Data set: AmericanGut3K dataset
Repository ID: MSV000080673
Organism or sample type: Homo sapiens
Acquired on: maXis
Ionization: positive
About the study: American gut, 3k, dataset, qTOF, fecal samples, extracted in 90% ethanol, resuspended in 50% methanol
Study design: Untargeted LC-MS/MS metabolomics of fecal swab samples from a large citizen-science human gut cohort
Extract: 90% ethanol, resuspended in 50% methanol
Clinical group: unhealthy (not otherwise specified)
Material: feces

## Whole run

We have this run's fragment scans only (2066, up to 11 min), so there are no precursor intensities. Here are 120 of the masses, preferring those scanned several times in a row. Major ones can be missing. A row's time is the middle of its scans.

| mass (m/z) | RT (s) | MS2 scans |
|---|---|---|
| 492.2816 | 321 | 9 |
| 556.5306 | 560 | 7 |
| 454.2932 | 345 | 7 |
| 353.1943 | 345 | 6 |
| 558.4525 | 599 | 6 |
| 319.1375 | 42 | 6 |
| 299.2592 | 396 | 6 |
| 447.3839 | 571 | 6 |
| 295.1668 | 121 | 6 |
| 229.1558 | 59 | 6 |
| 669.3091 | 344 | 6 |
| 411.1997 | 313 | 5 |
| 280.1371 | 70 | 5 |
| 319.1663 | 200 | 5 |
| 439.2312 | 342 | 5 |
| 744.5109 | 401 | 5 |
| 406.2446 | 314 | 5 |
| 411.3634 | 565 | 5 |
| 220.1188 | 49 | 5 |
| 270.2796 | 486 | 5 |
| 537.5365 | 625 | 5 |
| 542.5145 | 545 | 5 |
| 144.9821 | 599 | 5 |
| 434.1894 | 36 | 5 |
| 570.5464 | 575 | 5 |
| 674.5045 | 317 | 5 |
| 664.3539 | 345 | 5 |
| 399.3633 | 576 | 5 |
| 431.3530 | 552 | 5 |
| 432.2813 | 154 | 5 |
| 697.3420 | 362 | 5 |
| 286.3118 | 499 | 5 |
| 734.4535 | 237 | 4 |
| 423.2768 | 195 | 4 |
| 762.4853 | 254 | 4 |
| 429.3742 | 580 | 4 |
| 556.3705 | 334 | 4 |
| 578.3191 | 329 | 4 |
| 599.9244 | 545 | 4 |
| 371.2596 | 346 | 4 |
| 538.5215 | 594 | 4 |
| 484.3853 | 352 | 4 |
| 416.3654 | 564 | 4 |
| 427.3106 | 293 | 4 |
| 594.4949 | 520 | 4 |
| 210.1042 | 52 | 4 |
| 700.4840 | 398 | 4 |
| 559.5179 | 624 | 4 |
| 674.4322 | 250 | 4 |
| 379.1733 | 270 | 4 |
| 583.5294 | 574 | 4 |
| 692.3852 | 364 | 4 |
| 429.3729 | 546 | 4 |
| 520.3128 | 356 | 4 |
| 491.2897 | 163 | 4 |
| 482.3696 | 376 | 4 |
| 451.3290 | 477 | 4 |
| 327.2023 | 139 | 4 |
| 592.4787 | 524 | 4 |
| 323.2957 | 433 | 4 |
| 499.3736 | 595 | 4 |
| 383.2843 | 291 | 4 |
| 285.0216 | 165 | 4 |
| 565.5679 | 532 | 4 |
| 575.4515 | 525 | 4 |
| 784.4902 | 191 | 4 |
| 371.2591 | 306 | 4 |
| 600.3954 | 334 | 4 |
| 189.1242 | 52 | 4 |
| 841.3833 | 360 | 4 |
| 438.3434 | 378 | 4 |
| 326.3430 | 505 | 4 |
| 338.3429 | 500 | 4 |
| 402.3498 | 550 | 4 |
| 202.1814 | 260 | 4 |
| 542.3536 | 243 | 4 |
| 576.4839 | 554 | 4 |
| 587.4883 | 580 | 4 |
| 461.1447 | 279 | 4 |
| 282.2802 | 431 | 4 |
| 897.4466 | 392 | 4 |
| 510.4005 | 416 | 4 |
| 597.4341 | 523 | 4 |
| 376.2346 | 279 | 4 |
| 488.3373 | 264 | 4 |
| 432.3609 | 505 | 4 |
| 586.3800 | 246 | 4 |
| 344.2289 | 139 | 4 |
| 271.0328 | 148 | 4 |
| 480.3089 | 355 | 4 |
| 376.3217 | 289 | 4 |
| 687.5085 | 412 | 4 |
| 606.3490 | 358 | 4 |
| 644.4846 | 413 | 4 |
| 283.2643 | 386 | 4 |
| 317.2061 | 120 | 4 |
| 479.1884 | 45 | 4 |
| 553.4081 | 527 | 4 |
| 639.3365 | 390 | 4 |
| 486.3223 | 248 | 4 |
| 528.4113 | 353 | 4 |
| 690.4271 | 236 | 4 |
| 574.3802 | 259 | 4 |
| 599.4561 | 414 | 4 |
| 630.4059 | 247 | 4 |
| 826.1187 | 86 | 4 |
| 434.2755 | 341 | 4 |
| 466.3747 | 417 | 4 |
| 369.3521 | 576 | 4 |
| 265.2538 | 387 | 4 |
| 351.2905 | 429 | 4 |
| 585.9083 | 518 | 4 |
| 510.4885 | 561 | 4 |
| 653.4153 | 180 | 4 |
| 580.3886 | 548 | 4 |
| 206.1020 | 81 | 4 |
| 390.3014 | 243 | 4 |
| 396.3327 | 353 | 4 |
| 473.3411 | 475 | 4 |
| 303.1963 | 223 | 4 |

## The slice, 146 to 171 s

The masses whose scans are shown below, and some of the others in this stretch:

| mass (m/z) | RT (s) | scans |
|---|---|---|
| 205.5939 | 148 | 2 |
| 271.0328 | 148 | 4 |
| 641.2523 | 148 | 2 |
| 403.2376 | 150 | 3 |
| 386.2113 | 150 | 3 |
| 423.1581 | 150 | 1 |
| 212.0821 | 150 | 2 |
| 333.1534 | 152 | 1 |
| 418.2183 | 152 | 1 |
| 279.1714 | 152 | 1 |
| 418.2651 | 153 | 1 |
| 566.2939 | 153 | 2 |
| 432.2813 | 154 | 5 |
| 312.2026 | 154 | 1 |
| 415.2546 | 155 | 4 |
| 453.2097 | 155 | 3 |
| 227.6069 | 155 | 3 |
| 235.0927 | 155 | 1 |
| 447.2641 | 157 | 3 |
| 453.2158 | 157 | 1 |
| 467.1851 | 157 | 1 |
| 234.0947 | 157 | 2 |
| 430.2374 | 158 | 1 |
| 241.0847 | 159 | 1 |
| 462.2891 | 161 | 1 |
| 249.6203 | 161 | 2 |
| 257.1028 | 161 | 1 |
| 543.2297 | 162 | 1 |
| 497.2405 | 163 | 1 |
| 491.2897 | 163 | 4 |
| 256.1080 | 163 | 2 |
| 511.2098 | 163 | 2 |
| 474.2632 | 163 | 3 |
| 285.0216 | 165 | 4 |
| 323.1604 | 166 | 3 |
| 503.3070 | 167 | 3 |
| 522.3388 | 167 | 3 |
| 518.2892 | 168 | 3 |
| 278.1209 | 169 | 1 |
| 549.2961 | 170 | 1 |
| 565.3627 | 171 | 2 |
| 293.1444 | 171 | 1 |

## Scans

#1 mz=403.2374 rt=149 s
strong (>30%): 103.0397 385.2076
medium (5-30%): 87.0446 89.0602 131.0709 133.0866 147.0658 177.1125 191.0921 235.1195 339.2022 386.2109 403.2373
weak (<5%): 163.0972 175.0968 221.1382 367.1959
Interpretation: Probably not a sample metabolite as such: magnesium adduct ion, MgC14H36N4O6Na+.

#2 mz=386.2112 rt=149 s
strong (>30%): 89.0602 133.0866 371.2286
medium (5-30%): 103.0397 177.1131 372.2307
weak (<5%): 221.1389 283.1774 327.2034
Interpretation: Probably not a sample metabolite as such: magnesium adduct ion, MgC13H34N2O9+. This scan alone may not settle the call.

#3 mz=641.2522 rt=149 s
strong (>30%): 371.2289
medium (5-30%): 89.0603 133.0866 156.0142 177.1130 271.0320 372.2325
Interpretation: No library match. No formula scored well. Fragments with one fitting formula: 89.0603 C4H9O2+.

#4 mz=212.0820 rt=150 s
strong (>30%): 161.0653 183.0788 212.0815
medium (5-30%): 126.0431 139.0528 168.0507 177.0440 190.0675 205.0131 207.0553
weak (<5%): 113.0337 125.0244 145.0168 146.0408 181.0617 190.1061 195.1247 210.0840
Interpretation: Ion formula probably C12H10N3O+.

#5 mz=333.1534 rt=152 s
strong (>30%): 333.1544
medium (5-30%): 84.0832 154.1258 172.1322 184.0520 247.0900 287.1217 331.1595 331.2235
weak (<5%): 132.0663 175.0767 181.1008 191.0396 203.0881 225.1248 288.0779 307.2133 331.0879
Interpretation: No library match. No formula scored well. Fragments with one fitting formula: 132.0663 C5H10NO3+.

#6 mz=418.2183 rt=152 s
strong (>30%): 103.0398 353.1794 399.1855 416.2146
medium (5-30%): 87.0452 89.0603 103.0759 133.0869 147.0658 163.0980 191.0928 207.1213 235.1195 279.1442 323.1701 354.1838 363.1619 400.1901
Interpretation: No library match. No formula scored well. Fragments with one fitting formula: 103.0759 C5H11O2+, 103.0398 C4H7O3+, 89.0603 C4H9O2+.

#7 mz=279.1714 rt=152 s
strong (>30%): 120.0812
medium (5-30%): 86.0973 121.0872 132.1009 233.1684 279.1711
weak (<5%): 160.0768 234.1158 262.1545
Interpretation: C15H23N2O3+; most likely C15H22N2O3 as [M+H]+. No structure assigned. Class: Carboxylic acids and derivatives. This scan alone may not settle the call.

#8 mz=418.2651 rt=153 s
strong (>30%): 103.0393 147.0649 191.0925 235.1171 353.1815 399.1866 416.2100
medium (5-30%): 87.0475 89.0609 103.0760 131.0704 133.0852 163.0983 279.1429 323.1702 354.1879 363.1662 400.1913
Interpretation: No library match. No formula scored well. Fragments with one fitting formula: 131.0704 C6H11O3+, 103.0760 C5H11O2+, 103.0393 C4H7O3+.

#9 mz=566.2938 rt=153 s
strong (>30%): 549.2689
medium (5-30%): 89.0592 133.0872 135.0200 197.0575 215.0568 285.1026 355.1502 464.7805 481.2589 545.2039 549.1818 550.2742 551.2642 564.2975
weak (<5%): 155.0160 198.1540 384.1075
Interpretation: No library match. No formula scored well. Neutral losses: NH3 to 549.2689. Fragments with one fitting formula: 89.0592 C4H9O2+.

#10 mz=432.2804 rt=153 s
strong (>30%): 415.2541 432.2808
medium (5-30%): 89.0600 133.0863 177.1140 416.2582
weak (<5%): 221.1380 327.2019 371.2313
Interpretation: Likely Nonaethylene glycol, OCCOCCOCCOCCOCCOCCOCCOCCOCCO (C18H38O10, [M+NH4]+). Class: Organooxygen compounds.
Chance of each structure for C18H38O10 [M+NH4]+: Nonaethylene glycol, OCCOCCOCCOCCOCCOCCOCCOCCOCCO (87%) | something else (13%)

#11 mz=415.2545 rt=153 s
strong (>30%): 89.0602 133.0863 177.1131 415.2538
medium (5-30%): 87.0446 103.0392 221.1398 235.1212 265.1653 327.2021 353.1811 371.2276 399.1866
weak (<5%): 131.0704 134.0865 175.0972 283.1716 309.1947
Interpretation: Appears at about the same time as scan 10, and together they fit one molecule, C18H38O10, as [M+NH4]+ there and [M+H]+ here. That would make the ion C18H39O10+.

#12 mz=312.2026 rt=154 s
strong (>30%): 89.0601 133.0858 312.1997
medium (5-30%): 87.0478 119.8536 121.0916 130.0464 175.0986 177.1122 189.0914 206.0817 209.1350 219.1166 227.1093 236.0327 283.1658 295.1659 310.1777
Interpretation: Ion formula probably C13H30NO7+. This scan alone may not settle the call.

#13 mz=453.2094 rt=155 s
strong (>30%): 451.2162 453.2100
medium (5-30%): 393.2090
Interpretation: Elutes with scan 10, and together they fit one molecule, C18H38O10, as [M+NH4]+ there and [M+K]+ here. That would make the ion C18H38KO10+.

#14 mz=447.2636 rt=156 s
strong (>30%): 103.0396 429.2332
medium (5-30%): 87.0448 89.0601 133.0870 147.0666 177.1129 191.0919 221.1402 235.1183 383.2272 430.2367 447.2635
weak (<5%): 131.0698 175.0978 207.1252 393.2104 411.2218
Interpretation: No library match. No formula scored well. Fragments with one fitting formula: 103.0396 C4H7O3+, 89.0601 C4H9O2+, 87.0448 C4H7O2+. Possible markers: 89.0601 (polyethylene glycol unit).

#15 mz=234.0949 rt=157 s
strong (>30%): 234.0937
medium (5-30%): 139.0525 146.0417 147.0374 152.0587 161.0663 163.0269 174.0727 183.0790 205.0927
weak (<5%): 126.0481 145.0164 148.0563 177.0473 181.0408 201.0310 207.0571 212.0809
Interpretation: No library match. No formula scored well. Neutral losses: C2H4O2 to 174.0727.

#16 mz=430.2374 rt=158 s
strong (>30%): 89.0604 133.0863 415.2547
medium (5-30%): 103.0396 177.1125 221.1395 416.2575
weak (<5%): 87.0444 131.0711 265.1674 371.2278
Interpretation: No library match. No formula scored well. Fragments with one fitting formula: 103.0396 C4H7O3+, 89.0604 C4H9O2+. Possible markers: 89.0604 (polyethylene glycol unit).

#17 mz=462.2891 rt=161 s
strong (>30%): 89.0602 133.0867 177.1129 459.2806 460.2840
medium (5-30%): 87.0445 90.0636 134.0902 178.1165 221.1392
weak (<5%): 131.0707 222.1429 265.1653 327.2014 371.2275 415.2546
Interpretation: C19H44NO11+; most likely C19H40O11 as [M+NH4]+. No structure assigned. This scan alone may not settle the call.
Chance of each structure for C19H40O11 [M+NH4]+: OCCOCCOCCOCCOCCOCCOCCOCCOCCOCO (23%) | COC(O)COCCOCCOCCOCCOCCOCCOCCOCCO (3%) | something else (74%)

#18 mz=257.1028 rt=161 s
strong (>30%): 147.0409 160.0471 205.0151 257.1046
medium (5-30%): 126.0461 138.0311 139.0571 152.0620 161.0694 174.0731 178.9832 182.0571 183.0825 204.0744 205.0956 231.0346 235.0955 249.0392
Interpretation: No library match. No formula scored well.

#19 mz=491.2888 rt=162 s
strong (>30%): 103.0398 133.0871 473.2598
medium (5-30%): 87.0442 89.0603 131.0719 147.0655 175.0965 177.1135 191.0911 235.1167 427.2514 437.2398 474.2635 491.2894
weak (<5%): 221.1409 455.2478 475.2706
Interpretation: Ion formula probably C28H44O5P+. This spectrum alone may not be enough to confirm it.

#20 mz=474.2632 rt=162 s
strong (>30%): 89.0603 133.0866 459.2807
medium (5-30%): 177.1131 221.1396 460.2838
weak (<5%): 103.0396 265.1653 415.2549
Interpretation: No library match. No formula scored well. Fragments with one fitting formula: 89.0603 C4H9O2+. Possible markers: 89.0603 (polyethylene glycol unit).

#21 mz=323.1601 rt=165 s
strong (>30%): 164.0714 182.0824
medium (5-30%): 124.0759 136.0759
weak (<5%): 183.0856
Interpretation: Ion formula probably C16H23N2O5+. This scan alone may not settle the call.

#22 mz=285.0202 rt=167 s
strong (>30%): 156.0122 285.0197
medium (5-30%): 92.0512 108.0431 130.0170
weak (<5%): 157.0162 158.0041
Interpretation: Likely Sulfachloropyridazine, Nc1ccc(S(=O)(=O)Nc2ccc(Cl)nn2)cc1 (C10H9ClN4O2S, [M+H]+).

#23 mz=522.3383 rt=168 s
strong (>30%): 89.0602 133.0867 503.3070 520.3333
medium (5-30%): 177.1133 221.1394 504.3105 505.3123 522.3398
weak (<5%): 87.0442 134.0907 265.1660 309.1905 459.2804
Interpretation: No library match. No formula scored well. Fragments with one fitting formula: 89.0602 C4H9O2+. Possible markers: 89.0602 (polyethylene glycol unit).

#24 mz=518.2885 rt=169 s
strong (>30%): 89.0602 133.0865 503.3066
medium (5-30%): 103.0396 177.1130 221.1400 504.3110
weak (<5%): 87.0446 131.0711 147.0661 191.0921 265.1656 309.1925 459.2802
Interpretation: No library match. No formula scored well. Fragments with one fitting formula: 103.0396 C4H7O3+, 89.0602 C4H9O2+. Possible markers: 89.0602 (polyethylene glycol unit).

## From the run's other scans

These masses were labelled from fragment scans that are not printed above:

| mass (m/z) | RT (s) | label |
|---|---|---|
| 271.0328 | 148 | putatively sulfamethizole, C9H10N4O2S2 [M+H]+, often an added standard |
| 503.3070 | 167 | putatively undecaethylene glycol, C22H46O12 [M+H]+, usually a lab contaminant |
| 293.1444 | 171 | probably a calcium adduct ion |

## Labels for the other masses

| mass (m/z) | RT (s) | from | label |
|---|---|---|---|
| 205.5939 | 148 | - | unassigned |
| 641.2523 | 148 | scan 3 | unassigned |
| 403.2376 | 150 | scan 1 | probably a magnesium adduct ion |
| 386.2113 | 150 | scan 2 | probably a magnesium adduct ion |
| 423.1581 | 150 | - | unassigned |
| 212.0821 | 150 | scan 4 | tentatively C12H10N3O+ |
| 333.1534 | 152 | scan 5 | unassigned |
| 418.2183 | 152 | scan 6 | unassigned |
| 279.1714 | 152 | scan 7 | probably C15H22N2O3 [M+H]+ |
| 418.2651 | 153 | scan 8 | unassigned |
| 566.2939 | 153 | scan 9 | unassigned |
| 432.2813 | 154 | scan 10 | likely Nonaethylene glycol, C18H38O10 [M+NH4]+, usually a lab contaminant |
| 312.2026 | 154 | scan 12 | tentatively C13H30NO7+ |
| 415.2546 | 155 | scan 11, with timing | probably [M+H]+ of the molecule that gives 432.2813 (likely Nonaethylene glycol), usually a lab contaminant |
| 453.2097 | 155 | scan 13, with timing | probably [M+K]+ of the molecule that gives 432.2813 (likely Nonaethylene glycol), usually a lab contaminant |
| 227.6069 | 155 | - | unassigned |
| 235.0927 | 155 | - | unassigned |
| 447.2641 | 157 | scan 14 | unassigned |
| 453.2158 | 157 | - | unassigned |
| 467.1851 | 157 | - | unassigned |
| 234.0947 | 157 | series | probably an ethoxylated polymer, one of a series 44.026 Da apart in neutral mass |
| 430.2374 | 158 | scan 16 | unassigned |
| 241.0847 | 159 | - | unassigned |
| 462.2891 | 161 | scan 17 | probably C19H40O11 [M+NH4]+ |
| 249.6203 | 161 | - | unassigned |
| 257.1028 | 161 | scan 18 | unassigned |
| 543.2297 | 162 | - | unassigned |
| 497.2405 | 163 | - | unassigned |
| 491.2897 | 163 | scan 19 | tentatively C28H44O5P+ |
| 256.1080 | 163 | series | probably an ethoxylated polymer, one of a series 44.026 Da apart in neutral mass |
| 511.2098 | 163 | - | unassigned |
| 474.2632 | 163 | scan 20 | unassigned |
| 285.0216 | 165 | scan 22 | likely Sulfachloropyridazine, C10H9ClN4O2S [M+H]+, often an added standard |
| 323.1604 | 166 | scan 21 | tentatively C16H23N2O5+ |
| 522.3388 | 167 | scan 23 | unassigned |
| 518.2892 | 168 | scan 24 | unassigned |
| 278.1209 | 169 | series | probably an ethoxylated polymer, one of a series 44.026 Da apart in neutral mass |
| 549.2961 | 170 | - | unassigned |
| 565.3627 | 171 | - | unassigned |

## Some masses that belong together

- At 154 s, 3 masses probably come from one molecule, likely Nonaethylene glycol (C18H38O10), usually a lab contaminant: 432.2813 [M+NH4]+, 415.2546 [M+H]+ and 453.2097 [M+K]+.